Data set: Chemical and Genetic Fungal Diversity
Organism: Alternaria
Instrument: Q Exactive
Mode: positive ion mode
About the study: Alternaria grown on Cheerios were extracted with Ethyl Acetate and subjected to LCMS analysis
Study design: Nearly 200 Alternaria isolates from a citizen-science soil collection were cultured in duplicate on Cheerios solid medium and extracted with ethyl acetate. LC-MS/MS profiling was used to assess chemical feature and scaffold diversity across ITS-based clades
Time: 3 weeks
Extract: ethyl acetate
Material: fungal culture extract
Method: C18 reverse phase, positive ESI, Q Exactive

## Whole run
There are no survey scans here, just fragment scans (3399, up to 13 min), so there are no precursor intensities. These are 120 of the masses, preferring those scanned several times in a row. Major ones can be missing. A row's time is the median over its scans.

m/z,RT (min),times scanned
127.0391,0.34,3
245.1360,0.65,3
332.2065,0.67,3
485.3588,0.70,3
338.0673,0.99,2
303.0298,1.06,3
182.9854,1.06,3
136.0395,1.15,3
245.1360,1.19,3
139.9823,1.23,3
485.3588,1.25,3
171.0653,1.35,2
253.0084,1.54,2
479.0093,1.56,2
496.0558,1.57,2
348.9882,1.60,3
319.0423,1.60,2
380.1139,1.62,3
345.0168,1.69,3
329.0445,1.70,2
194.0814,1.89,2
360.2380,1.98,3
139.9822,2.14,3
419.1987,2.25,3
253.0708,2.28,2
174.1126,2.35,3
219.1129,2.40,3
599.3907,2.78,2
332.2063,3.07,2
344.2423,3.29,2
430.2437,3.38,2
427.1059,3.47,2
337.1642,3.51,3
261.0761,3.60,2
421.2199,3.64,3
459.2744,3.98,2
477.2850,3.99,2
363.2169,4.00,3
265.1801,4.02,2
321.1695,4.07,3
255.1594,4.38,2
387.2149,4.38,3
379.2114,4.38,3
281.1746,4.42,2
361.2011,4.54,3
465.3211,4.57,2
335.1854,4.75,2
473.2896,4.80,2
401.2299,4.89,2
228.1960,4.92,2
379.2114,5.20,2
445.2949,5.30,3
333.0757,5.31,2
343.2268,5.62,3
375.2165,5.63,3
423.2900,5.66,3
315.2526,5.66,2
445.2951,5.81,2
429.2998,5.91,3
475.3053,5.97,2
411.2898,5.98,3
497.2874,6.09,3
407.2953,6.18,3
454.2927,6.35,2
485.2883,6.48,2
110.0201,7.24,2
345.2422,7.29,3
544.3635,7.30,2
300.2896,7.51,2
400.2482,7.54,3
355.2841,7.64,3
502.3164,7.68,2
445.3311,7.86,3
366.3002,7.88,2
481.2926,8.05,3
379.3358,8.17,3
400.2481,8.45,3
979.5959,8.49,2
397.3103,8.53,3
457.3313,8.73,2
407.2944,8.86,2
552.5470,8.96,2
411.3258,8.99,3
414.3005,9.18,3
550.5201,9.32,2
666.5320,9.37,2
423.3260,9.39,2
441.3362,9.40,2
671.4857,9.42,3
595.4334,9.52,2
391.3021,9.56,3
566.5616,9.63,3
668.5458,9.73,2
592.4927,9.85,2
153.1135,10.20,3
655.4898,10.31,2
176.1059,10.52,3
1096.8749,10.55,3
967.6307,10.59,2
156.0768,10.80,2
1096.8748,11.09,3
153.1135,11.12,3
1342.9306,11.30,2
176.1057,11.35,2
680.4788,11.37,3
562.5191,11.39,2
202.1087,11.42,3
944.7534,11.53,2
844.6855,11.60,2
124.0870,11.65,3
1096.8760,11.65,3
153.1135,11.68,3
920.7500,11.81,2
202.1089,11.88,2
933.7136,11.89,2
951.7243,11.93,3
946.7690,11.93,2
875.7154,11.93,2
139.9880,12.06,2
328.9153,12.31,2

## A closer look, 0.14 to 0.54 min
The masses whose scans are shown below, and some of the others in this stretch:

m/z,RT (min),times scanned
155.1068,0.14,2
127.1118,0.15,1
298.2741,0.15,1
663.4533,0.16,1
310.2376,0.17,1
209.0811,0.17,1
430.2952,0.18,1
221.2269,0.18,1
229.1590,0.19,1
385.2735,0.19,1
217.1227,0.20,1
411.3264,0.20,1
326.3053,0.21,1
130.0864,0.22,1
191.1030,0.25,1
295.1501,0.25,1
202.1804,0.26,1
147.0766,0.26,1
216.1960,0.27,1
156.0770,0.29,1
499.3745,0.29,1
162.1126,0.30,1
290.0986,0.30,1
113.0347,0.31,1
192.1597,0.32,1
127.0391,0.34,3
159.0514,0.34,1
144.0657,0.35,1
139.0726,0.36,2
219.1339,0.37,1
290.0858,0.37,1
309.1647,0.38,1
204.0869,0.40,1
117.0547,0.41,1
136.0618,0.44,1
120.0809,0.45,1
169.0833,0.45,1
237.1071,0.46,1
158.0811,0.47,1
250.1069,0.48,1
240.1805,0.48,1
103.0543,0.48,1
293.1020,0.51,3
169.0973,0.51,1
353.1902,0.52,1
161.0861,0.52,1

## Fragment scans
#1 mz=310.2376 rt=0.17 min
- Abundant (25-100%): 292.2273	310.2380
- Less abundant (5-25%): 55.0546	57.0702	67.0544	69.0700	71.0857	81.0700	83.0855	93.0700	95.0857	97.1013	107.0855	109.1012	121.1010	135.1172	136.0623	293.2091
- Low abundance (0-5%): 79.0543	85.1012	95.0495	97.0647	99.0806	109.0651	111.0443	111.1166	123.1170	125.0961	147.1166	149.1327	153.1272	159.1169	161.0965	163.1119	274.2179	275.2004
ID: The ion is C18H32NO3+.
Peak formulas, by exact mass: 55.0546: C4H7+; 57.0702: C4H9+; 67.0544: C5H7+; 69.0700: C5H9+; 71.0857: C5H11+; 79.0543: C6H7+; 81.0700: C6H9+; 83.0855: C6H11+; 85.1012: C6H13+; 93.0700: C7H9+; 95.0495: C6H7O+; 95.0857: C7H11+; 97.0647: C6H9O+; 97.1013: C7H13+; 99.0806: C6H11O+; 107.0855: C8H11+; 109.0651: C7H9O+; 109.1012: C8H13+; 111.0443: C6H7O2+; 111.1166: C8H15+; 123.1170: C9H15+; 125.0961: C8H13O+; 135.1172: C10H15+; 147.1166: C11H15+; 149.1327: C11H17+; 153.1272: C10H17O+; 159.1169: C12H15+; 161.0965: C11H13O+; 163.1119: C11H15O+; 275.2004: C18H27O2+ (loss of H2O + NH3); 292.2273: C18H30NO2+ (loss of H2O); 310.2380: C18H32NO3+ precursor

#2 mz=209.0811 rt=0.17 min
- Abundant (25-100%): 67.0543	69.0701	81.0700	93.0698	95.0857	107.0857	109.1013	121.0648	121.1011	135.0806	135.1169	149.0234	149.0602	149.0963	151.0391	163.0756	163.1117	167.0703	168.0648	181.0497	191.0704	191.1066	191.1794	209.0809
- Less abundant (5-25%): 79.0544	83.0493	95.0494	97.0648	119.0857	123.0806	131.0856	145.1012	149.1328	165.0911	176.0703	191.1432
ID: The ion is C11H13O4+. Possibly formed in the source.
Peak formulas, by exact mass: 67.0543: C5H7+; 69.0701: C5H9+; 79.0544: C6H7+; 81.0700: C6H9+; 83.0493: C5H7O+; 93.0698: C7H9+; 95.0494: C6H7O+; 95.0857: C7H11+; 97.0648: C6H9O+; 107.0857: C8H11+; 109.1013: C8H13+ (loss of C3O4); 119.0857: C9H11+ (loss of C2H2O4); 121.0648: C8H9O+ (loss of C3H4O3); 123.0806: C8H11O+ (loss of C3H2O3); 131.0856: C10H11+ (loss of CH2O4); 135.0806: C9H11O+ (loss of C2H2O3); 149.0234: C8H5O3+ (loss of C3H8O); 149.0602: C9H9O2+ (loss of C2H4O2); 151.0391: C8H7O3+ (loss of C3H6O); 163.0756: C10H11O2+ (loss of CH2O2); 165.0911: C10H13O2+ (loss of CO2); 167.0703: C9H11O3+ (loss of C2H2O); 181.0497: C9H9O4+ (loss of C2H4); 191.0704: C11H11O3+ (loss of H2O); 209.0809: C11H13O4+ precursor

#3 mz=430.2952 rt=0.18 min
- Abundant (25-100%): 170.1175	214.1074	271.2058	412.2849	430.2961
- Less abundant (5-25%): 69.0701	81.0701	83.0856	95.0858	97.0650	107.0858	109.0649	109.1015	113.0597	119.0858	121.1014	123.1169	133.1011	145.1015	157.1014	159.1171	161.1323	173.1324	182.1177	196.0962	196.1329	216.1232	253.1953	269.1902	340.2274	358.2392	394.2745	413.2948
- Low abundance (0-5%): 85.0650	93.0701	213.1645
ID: [M+H]+ of C26H39NO4; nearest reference C1(C)CC(C)C2C(C=CC(C3(C)OC3C)C2C(=O)c2c(O)c(C(C)CC)n(C)c2O)C1, or a close isomer.
Peak formulas, by exact mass: 69.0701: C5H9+; 81.0701: C6H9+; 95.0858: C7H11+; 97.0650: C6H9O+; 107.0858: C8H11+; 109.1015: C8H13+; 119.0858: C9H11+; 145.1015: C11H13+; 159.1171: C12H15+; 161.1323: C12H17+; 170.1175: C9H16NO2+; 182.1177: C10H16NO2+; 196.0962: C10H14NO3+; 196.1329: C11H18NO2+; 213.1645: C16H21+; 214.1074: C10H16NO4+; 340.2274: C22H30NO2+ (loss of C4H10O2); 394.2745: C26H36NO2+ (loss of 2 H2O); 412.2849: C26H38NO3+ (loss of H2O); 430.2961: C26H40NO4+ precursor

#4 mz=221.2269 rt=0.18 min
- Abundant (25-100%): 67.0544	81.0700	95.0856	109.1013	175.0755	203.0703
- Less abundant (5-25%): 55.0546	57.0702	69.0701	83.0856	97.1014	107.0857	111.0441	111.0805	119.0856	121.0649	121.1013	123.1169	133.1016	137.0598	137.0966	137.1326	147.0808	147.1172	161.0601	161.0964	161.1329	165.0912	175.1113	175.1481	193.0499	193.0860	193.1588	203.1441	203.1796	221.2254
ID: The ion is C16H29+.
Peak formulas, by exact mass: 55.0546: C4H7+; 57.0702: C4H9+; 67.0544: C5H7+; 69.0701: C5H9+; 81.0700: C6H9+; 83.0856: C6H11+; 95.0856: C7H11+; 97.1014: C7H13+; 107.0857: C8H11+; 109.1013: C8H13+; 123.1169: C9H15+ (loss of C7H14); 137.1326: C10H17+ (loss of C6H12); 221.2254: C16H29+ precursor
Chance of each structure for C16H30O [M+H-H2O]+: hexadeca-1,3-dien-6-ol, C=CC=CCC(O)CCCCCCCCCC, p=0.05; none of these, p=0.95

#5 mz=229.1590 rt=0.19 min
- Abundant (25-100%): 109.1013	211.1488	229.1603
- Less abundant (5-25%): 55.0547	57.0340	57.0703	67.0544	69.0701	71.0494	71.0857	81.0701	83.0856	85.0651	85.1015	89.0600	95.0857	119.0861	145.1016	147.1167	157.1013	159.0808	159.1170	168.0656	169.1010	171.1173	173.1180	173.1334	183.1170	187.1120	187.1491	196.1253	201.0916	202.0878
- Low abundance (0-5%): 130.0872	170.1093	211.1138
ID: The ion is C16H21O+.
Peak formulas, by exact mass: 55.0547: C4H7+; 57.0340: C3H5O+; 57.0703: C4H9+; 67.0544: C5H7+; 69.0701: C5H9+; 71.0494: C4H7O+; 71.0857: C5H11+; 81.0701: C6H9+; 83.0856: C6H11+; 85.0651: C5H9O+; 85.1015: C6H13+; 95.0857: C7H11+; 109.1013: C8H13+; 119.0861: C9H11+; 145.1016: C11H13+ (loss of C5H8O); 147.1167: C11H15+ (loss of C5H6O); 157.1013: C12H13+ (loss of C4H8O); 159.0808: C11H11O+ (loss of C5H10); 159.1170: C12H15+ (loss of C4H6O); 169.1010: C13H13+ (loss of C3H8O); 170.1093: C13H14+•; 171.1173: C13H15+ (loss of C3H6O); 173.1334: C13H17+ (loss of C3H4O); 183.1170: C14H15+ (loss of C2H6O); 187.1120: C13H15O+ (loss of C3H6); 187.1491: C14H19+ (loss of C2H2O); 196.1253: C15H16+•; 211.1488: C16H19+ (loss of H2O); 229.1603: C16H21O+ precursor

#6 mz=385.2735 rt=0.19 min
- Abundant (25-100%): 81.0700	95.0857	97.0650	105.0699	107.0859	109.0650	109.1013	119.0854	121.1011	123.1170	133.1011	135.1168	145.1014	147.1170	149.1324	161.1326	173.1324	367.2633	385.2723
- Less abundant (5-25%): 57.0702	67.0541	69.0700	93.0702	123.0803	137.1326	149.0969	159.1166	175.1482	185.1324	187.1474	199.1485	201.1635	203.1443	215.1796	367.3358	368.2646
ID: The ion is C25H37O3+. Likely class: Prenol lipids.
Peak formulas, by exact mass: 57.0702: C4H9+; 67.0541: C5H7+; 69.0700: C5H9+; 81.0700: C6H9+; 93.0702: C7H9+; 95.0857: C7H11+; 97.0650: C6H9O+; 105.0699: C8H9+; 107.0859: C8H11+; 109.0650: C7H9O+; 109.1013: C8H13+; 119.0854: C9H11+; 123.0803: C8H11O+; 123.1170: C9H15+; 133.1011: C10H13+; 135.1168: C10H15+; 137.1326: C10H17+; 145.1014: C11H13+; 147.1170: C11H15+; 149.0969: C10H13O+; 149.1324: C11H17+; 159.1166: C12H15+; 161.1326: C12H17+; 173.1324: C13H17+; 175.1482: C13H19+; 185.1324: C14H17+; 187.1474: C14H19+; 199.1485: C15H19+; 201.1635: C15H21+; 215.1796: C16H23+; 367.2633: C25H35O2+ (loss of H2O); 385.2723: C25H37O3+ precursor

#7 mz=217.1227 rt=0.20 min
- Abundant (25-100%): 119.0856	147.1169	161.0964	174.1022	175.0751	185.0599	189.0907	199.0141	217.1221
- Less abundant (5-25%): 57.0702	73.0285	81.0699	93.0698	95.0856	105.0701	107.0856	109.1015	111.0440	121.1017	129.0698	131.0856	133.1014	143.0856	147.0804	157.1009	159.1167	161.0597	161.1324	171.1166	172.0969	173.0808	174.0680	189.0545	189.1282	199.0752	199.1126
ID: The ion is C14H17O2+.
Peak formulas, by exact mass: 57.0702: C4H9+; 73.0285: C3H5O2+; 81.0699: C6H9+; 93.0698: C7H9+; 95.0856: C7H11+; 105.0701: C8H9+; 107.0856: C8H11+; 109.1015: C8H13+; 111.0440: C6H7O2+; 119.0856: C9H11+ (loss of C5H6O2); 129.0698: C10H9+ (loss of C4H8O2); 131.0856: C10H11+ (loss of C4H6O2); 133.1014: C10H13+ (loss of C4H4O2); 143.0856: C11H11+ (loss of C3H6O2); 147.0804: C10H11O+ (loss of C4H6O); 147.1169: C11H15+ (loss of C3H2O2); 157.1009: C12H13+ (loss of C2H4O2); 159.1167: C12H15+ (loss of C2H2O2); 161.0597: C10H9O2+ (loss of C4H8); 161.0964: C11H13O+ (loss of C3H4O); 161.1324: C12H17+ (loss of C2O2); 171.1166: C13H15+ (loss of CH2O2); 174.0680: C11H10O2+•; 175.0751: C11H11O2+ (loss of C3H6); 189.0907: C12H13O2+ (loss of C2H4); 189.1282: C13H17O+ (loss of CO); 199.1126: C14H15O+ (loss of H2O); 217.1221: C14H17O2+ precursor

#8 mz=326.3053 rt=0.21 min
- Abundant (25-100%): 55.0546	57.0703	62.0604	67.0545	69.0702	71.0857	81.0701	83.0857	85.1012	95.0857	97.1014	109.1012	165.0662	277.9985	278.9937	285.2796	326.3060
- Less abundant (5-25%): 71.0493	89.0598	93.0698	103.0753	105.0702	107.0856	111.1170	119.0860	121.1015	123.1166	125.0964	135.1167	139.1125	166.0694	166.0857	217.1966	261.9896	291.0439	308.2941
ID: Lipid: NAE 18:1 (C20H39NO2, [M+H]+).
Peak formulas, by exact mass: 55.0546: C4H7+; 57.0703: C4H9+; 62.0604: C2H8NO+; 67.0545: C5H7+; 69.0702: C5H9+; 71.0493: C4H7O+; 71.0857: C5H11+; 81.0701: C6H9+; 83.0857: C6H11+; 85.1012: C6H13+; 93.0698: C7H9+; 95.0857: C7H11+; 97.1014: C7H13+; 103.0753: C5H11O2+; 105.0702: C8H9+; 107.0856: C8H11+; 109.1012: C8H13+; 111.1170: C8H15+; 119.0860: C9H11+; 123.1166: C9H15+; 125.0964: C8H13O+; 135.1167: C10H15+; 139.1125: C9H15O+; 285.2796: C18H37O2+ (loss of C2H3N); 308.2941: C20H38NO+ (loss of H2O); 326.3060: C20H40NO2+ precursor

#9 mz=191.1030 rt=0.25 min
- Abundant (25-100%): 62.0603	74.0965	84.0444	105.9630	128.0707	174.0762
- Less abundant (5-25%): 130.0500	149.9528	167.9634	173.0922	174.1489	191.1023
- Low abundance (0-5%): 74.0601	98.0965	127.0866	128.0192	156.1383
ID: Likely formula C7H14N2O4 ([M+H]+, ion C7H15N2O4+). Likely class: Carboxylic acids and derivatives.
Peak formulas, by exact mass: 62.0603: C2H8NO+; 74.0601: C3H8NO+; 74.0965: C4H12N+; 84.0444: C4H6NO+; 98.0965: C6H12N+ (loss of CH3NO4); 127.0866: C6H11N2O+ (loss of CH2O2 + H2O); 128.0707: C6H10NO2+ (loss of CH5NO2); 130.0500: C5H8NO3+ (loss of C2H7NO); 173.0922: C7H13N2O3+ (loss of H2O); 174.0762: C7H12NO4+ (loss of NH3); 191.1023: C7H15N2O4+ precursor
Chance of each structure for C7H14N2O4 [M+H]+: n5-(2-hydroxyethyl)-l-glutamine, NC(CCC(=O)NCCO)C(=O)O, p=0.23; 2-amino-5-(2-aminoethoxy)-5-oxopentanoic acid, NCCOC(=O)CCC(N)C(=O)O, p=0.09; none of these, p=0.68

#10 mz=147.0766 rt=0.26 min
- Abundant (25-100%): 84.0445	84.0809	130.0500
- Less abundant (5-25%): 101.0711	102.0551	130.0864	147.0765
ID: Neutral formula C5H10N2O3 ([M+H]+); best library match Glutamine, SMILES O=C(O)C(N)CCC(=N)O. Belongs to Organic acids and derivatives / Carboxylic acids and derivatives.
Peak formulas, by exact mass: 84.0445: C4H6NO+ (loss of CH5NO2); 101.0711: C4H9N2O+ (loss of CH2O2); 102.0551: C4H8NO2+ (loss of CH3NO); 130.0500: C5H8NO3+ (loss of NH3); 147.0765: C5H11N2O3+ precursor

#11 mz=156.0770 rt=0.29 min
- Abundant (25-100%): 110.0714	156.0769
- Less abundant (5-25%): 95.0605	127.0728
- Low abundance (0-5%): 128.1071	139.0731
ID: Likely formula C6H9N3O2 ([M+H]+, ion C6H10N3O2+).
Peak formulas, by exact mass: 95.0605: C5H7N2+ (loss of CH3NO2); 110.0714: C5H8N3+ (loss of CH2O2); 156.0769: C6H10N3O2+ precursor
Chance of each structure for C6H9N3O2 [M+H]+: histidine, NC(Cc1c[nH]cn1)C(=O)O, p=0.47; none of these, p=0.53

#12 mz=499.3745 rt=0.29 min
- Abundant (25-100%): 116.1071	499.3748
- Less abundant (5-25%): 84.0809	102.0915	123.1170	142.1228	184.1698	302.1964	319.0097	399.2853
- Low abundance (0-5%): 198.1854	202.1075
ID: Likely formula C27H50N2O6 ([M+H]+, ion C27H51N2O6+).
Peak formulas, by exact mass: 84.0809: C5H10N+; 102.0915: C5H12NO+; 116.1071: C6H14NO+; 123.1170: C9H15+; 142.1228: C8H16NO+; 184.1698: C11H22NO+; 198.1854: C12H24NO+; 202.1075: C9H16NO4+; 302.1964: C15H28NO5+; 399.2853: C21H39N2O5+; 499.3748: C27H51N2O6+ precursor

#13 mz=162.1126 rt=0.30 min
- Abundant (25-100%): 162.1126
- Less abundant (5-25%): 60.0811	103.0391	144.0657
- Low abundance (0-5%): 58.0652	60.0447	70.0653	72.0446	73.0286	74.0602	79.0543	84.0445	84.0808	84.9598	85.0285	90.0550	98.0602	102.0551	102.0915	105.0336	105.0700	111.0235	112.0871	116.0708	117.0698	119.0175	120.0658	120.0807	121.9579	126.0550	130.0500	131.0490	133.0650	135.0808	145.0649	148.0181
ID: The ion is C7H16NO3+.
Peak formulas, by exact mass: 58.0652: C3H8N+; 60.0447: C2H6NO+; 60.0811: C3H10N+; 70.0653: C4H8N+ (loss of C3H8O3); 72.0446: C3H6NO+ (loss of C4H10O2); 73.0286: C3H5O2+ (loss of C4H11NO); 74.0602: C3H8NO+ (loss of C4H8O2); 79.0543: C6H7+; 84.0445: C4H6NO+; 84.0808: C5H10N+ (loss of C2H6O3); 85.0285: C4H5O2+; 90.0550: C3H8NO2+ (loss of C4H8O); 98.0602: C5H8NO+; 102.0551: C4H8NO2+ (loss of C3H8O); 102.0915: C5H12NO+ (loss of C2H4O2); 103.0391: C4H7O3+ (loss of C3H9N); 116.0708: C5H10NO2+ (loss of C2H6O); 120.0658: C4H10NO3+ (loss of C3H6); 162.1126: C7H16NO3+ precursor

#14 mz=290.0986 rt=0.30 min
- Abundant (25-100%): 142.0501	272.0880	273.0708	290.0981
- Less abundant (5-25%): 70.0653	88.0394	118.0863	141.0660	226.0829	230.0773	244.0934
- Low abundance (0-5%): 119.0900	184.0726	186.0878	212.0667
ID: The ion is C10H16N3O7+.
Peak formulas, by exact mass: 70.0653: C4H8N+; 88.0394: C3H6NO2+; 118.0863: C5H12NO2+; 141.0660: C6H9N2O2+; 142.0501: C6H8NO3+; 186.0878: C7H12N3O3+; 212.0667: C8H10N3O4+ (loss of C2H6O3); 226.0829: C9H12N3O4+ (loss of CH2O2 + H2O); 230.0773: C8H12N3O5+ (loss of C2H4O2); 244.0934: C9H14N3O5+ (loss of CH2O2); 272.0880: C10H14N3O6+ (loss of H2O); 290.0981: C10H16N3O7+ precursor

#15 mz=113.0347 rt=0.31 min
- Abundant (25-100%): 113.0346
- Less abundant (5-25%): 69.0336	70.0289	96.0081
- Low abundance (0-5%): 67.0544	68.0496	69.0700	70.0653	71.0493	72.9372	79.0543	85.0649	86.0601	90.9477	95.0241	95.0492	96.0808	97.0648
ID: Likely formula C4H4N2O2 ([M+H]+, ion C4H5N2O2+).
Peak formulas, by exact mass: 70.0289: C3H4NO+ (loss of HNCO); 95.0241: C4H3N2O+ (loss of H2O); 96.0081: C4H2NO2+ (loss of NH3); 113.0346: C4H5N2O2+ precursor
Chance of each structure for C4H4N2O2 [M+H]+: Uracil, O=c1cc[nH]c(=O)[nH]1, p=0.26; 4-iminooxazin-3-one, N=c1cco[nH]c1=O, p=0.06; none of these, p=0.68

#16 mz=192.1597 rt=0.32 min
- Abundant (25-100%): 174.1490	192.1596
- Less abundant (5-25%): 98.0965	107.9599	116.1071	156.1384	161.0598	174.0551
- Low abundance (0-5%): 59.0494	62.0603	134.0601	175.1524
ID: Likely formula C9H21NO3 ([M+H]+, ion C9H22NO3+).
Peak formulas, by exact mass: 59.0494: C3H7O+; 62.0603: C2H8NO+; 98.0965: C6H12N+; 116.1071: C6H14NO+ (loss of C3H8O2); 156.1384: C9H18NO+ (loss of 2 H2O); 174.1490: C9H20NO2+ (loss of H2O); 192.1596: C9H22NO3+ precursor
Chance of each structure for C9H21NO3 [M+H]+: Triisopropanolamine, CC(O)CN(CC(C)O)CC(C)O, p=0.25; 1-[2-hydroxypropan-2-yl(1-hydroxypropyl)amino]propan-1-ol, CCC(O)N(C(O)CC)C(C)(C)O, p=0.04; none of these, p=0.71

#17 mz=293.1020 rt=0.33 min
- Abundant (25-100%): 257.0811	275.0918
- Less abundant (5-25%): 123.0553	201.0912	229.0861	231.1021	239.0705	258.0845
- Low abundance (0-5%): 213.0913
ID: [M+H]+ of Altenuene (C15H16O6); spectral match. COc1cc(O)c2c(c1)C1=CC(O)C(O)CC1(C)OC2=O. (Organoheterocyclic compounds > Benzopyrans).
Peak formulas, by exact mass: 201.0912: C13H13O2+ (loss of C2H4O4); 213.0913: C14H13O2+ (loss of CH4O4); 229.0861: C14H13O3+ (loss of CH2O2 + H2O); 231.1021: C14H15O3+ (loss of CH2O3); 239.0705: C15H11O3+ (loss of 3 H2O); 257.0811: C15H13O4+ (loss of 2 H2O); 275.0918: C15H15O5+ (loss of H2O)

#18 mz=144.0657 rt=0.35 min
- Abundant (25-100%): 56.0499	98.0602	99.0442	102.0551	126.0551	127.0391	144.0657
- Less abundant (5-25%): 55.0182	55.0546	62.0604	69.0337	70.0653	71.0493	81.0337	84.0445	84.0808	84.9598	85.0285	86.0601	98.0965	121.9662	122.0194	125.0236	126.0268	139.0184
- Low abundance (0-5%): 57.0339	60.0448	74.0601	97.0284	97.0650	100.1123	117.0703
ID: The ion is C6H10NO3+. Possibly formed in the source.
Peak formulas, by exact mass: 55.0182: C3H3O+ (loss of C3H7NO2); 55.0546: C4H7+ (loss of C2H3NO3); 56.0499: C3H6N+ (loss of C3H4O3); 57.0339: C3H5O+ (loss of C3H5NO2); 60.0448: C2H6NO+ (loss of C4H4O2); 62.0604: C2H8NO+ (loss of C4H2O2); 69.0337: C4H5O+ (loss of C2H5NO2); 70.0653: C4H8N+ (loss of C2H2O3); 71.0493: C4H7O+ (loss of C2H3NO2); 74.0601: C3H8NO+ (loss of C3H2O2); 81.0337: C5H5O+ (loss of CH5NO2); 84.0445: C4H6NO+ (loss of C2H4O2); 85.0285: C4H5O2+ (loss of C2H5NO); 86.0601: C4H8NO+ (loss of C2H2O2); 97.0284: C5H5O2+ (loss of CH5NO); 98.0602: C5H8NO+ (loss of CH2O2); 99.0442: C5H7O2+ (loss of CH3NO); 102.0551: C4H8NO2+ (loss of C2H2O); 126.0551: C6H8NO2+ (loss of H2O); 127.0391: C6H7O3+ (loss of NH3); 144.0657: C6H10NO3+ precursor

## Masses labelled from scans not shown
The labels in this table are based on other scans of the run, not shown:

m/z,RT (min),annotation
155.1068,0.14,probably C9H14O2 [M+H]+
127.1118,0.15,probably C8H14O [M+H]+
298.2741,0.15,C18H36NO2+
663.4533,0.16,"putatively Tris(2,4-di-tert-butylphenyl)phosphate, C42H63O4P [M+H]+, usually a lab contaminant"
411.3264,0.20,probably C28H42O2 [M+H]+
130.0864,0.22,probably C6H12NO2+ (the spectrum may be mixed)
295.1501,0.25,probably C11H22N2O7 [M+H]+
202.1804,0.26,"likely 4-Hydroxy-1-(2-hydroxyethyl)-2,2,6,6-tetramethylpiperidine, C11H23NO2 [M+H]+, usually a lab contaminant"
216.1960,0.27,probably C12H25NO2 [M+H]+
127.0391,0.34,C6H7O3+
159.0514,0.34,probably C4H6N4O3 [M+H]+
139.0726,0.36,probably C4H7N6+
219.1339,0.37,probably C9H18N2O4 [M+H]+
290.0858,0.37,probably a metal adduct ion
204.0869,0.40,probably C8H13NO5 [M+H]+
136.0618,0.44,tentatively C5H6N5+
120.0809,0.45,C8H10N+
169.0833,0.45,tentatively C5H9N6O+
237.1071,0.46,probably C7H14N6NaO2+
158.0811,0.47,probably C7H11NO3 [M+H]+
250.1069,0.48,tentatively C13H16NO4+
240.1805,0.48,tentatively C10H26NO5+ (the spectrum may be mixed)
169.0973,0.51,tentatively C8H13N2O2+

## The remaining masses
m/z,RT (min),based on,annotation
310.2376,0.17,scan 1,C18H32NO3+
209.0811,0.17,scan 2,C11H13O4+
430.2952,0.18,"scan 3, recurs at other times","tentatively CCC(C)c1c(O)c(C(=O)C2C3C(C)CC(C)CC3C=CC2C2(C)OC2C)c(O)n1C or an isomer, C26H39NO4 [M+H]+ (perhaps background, or a peak's tail)"
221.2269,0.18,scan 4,C16H29+
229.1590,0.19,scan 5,C16H21O+
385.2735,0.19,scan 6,C25H37O3+
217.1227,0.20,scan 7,C14H17O2+
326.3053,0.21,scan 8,"NAE 18:1, C20H39NO2 [M+H]+"
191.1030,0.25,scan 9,probably C7H14N2O4 [M+H]+
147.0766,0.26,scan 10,"putatively Glutamine, C5H10N2O3 [M+H]+"
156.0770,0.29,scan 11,probably C6H9N3O2 [M+H]+
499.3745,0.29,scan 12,probably C27H50N2O6 [M+H]+
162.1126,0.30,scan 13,C7H16NO3+
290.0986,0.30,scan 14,C10H16N3O7+
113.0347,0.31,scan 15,probably C4H4N2O2 [M+H]+
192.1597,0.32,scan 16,probably C9H21NO3 [M+H]+
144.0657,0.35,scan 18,C6H10NO3+
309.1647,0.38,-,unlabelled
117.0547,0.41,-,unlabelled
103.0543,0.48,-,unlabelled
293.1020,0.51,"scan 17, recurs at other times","putatively Altenuene, C15H16O6 [M+H]+ (perhaps background, or a peak's tail)"
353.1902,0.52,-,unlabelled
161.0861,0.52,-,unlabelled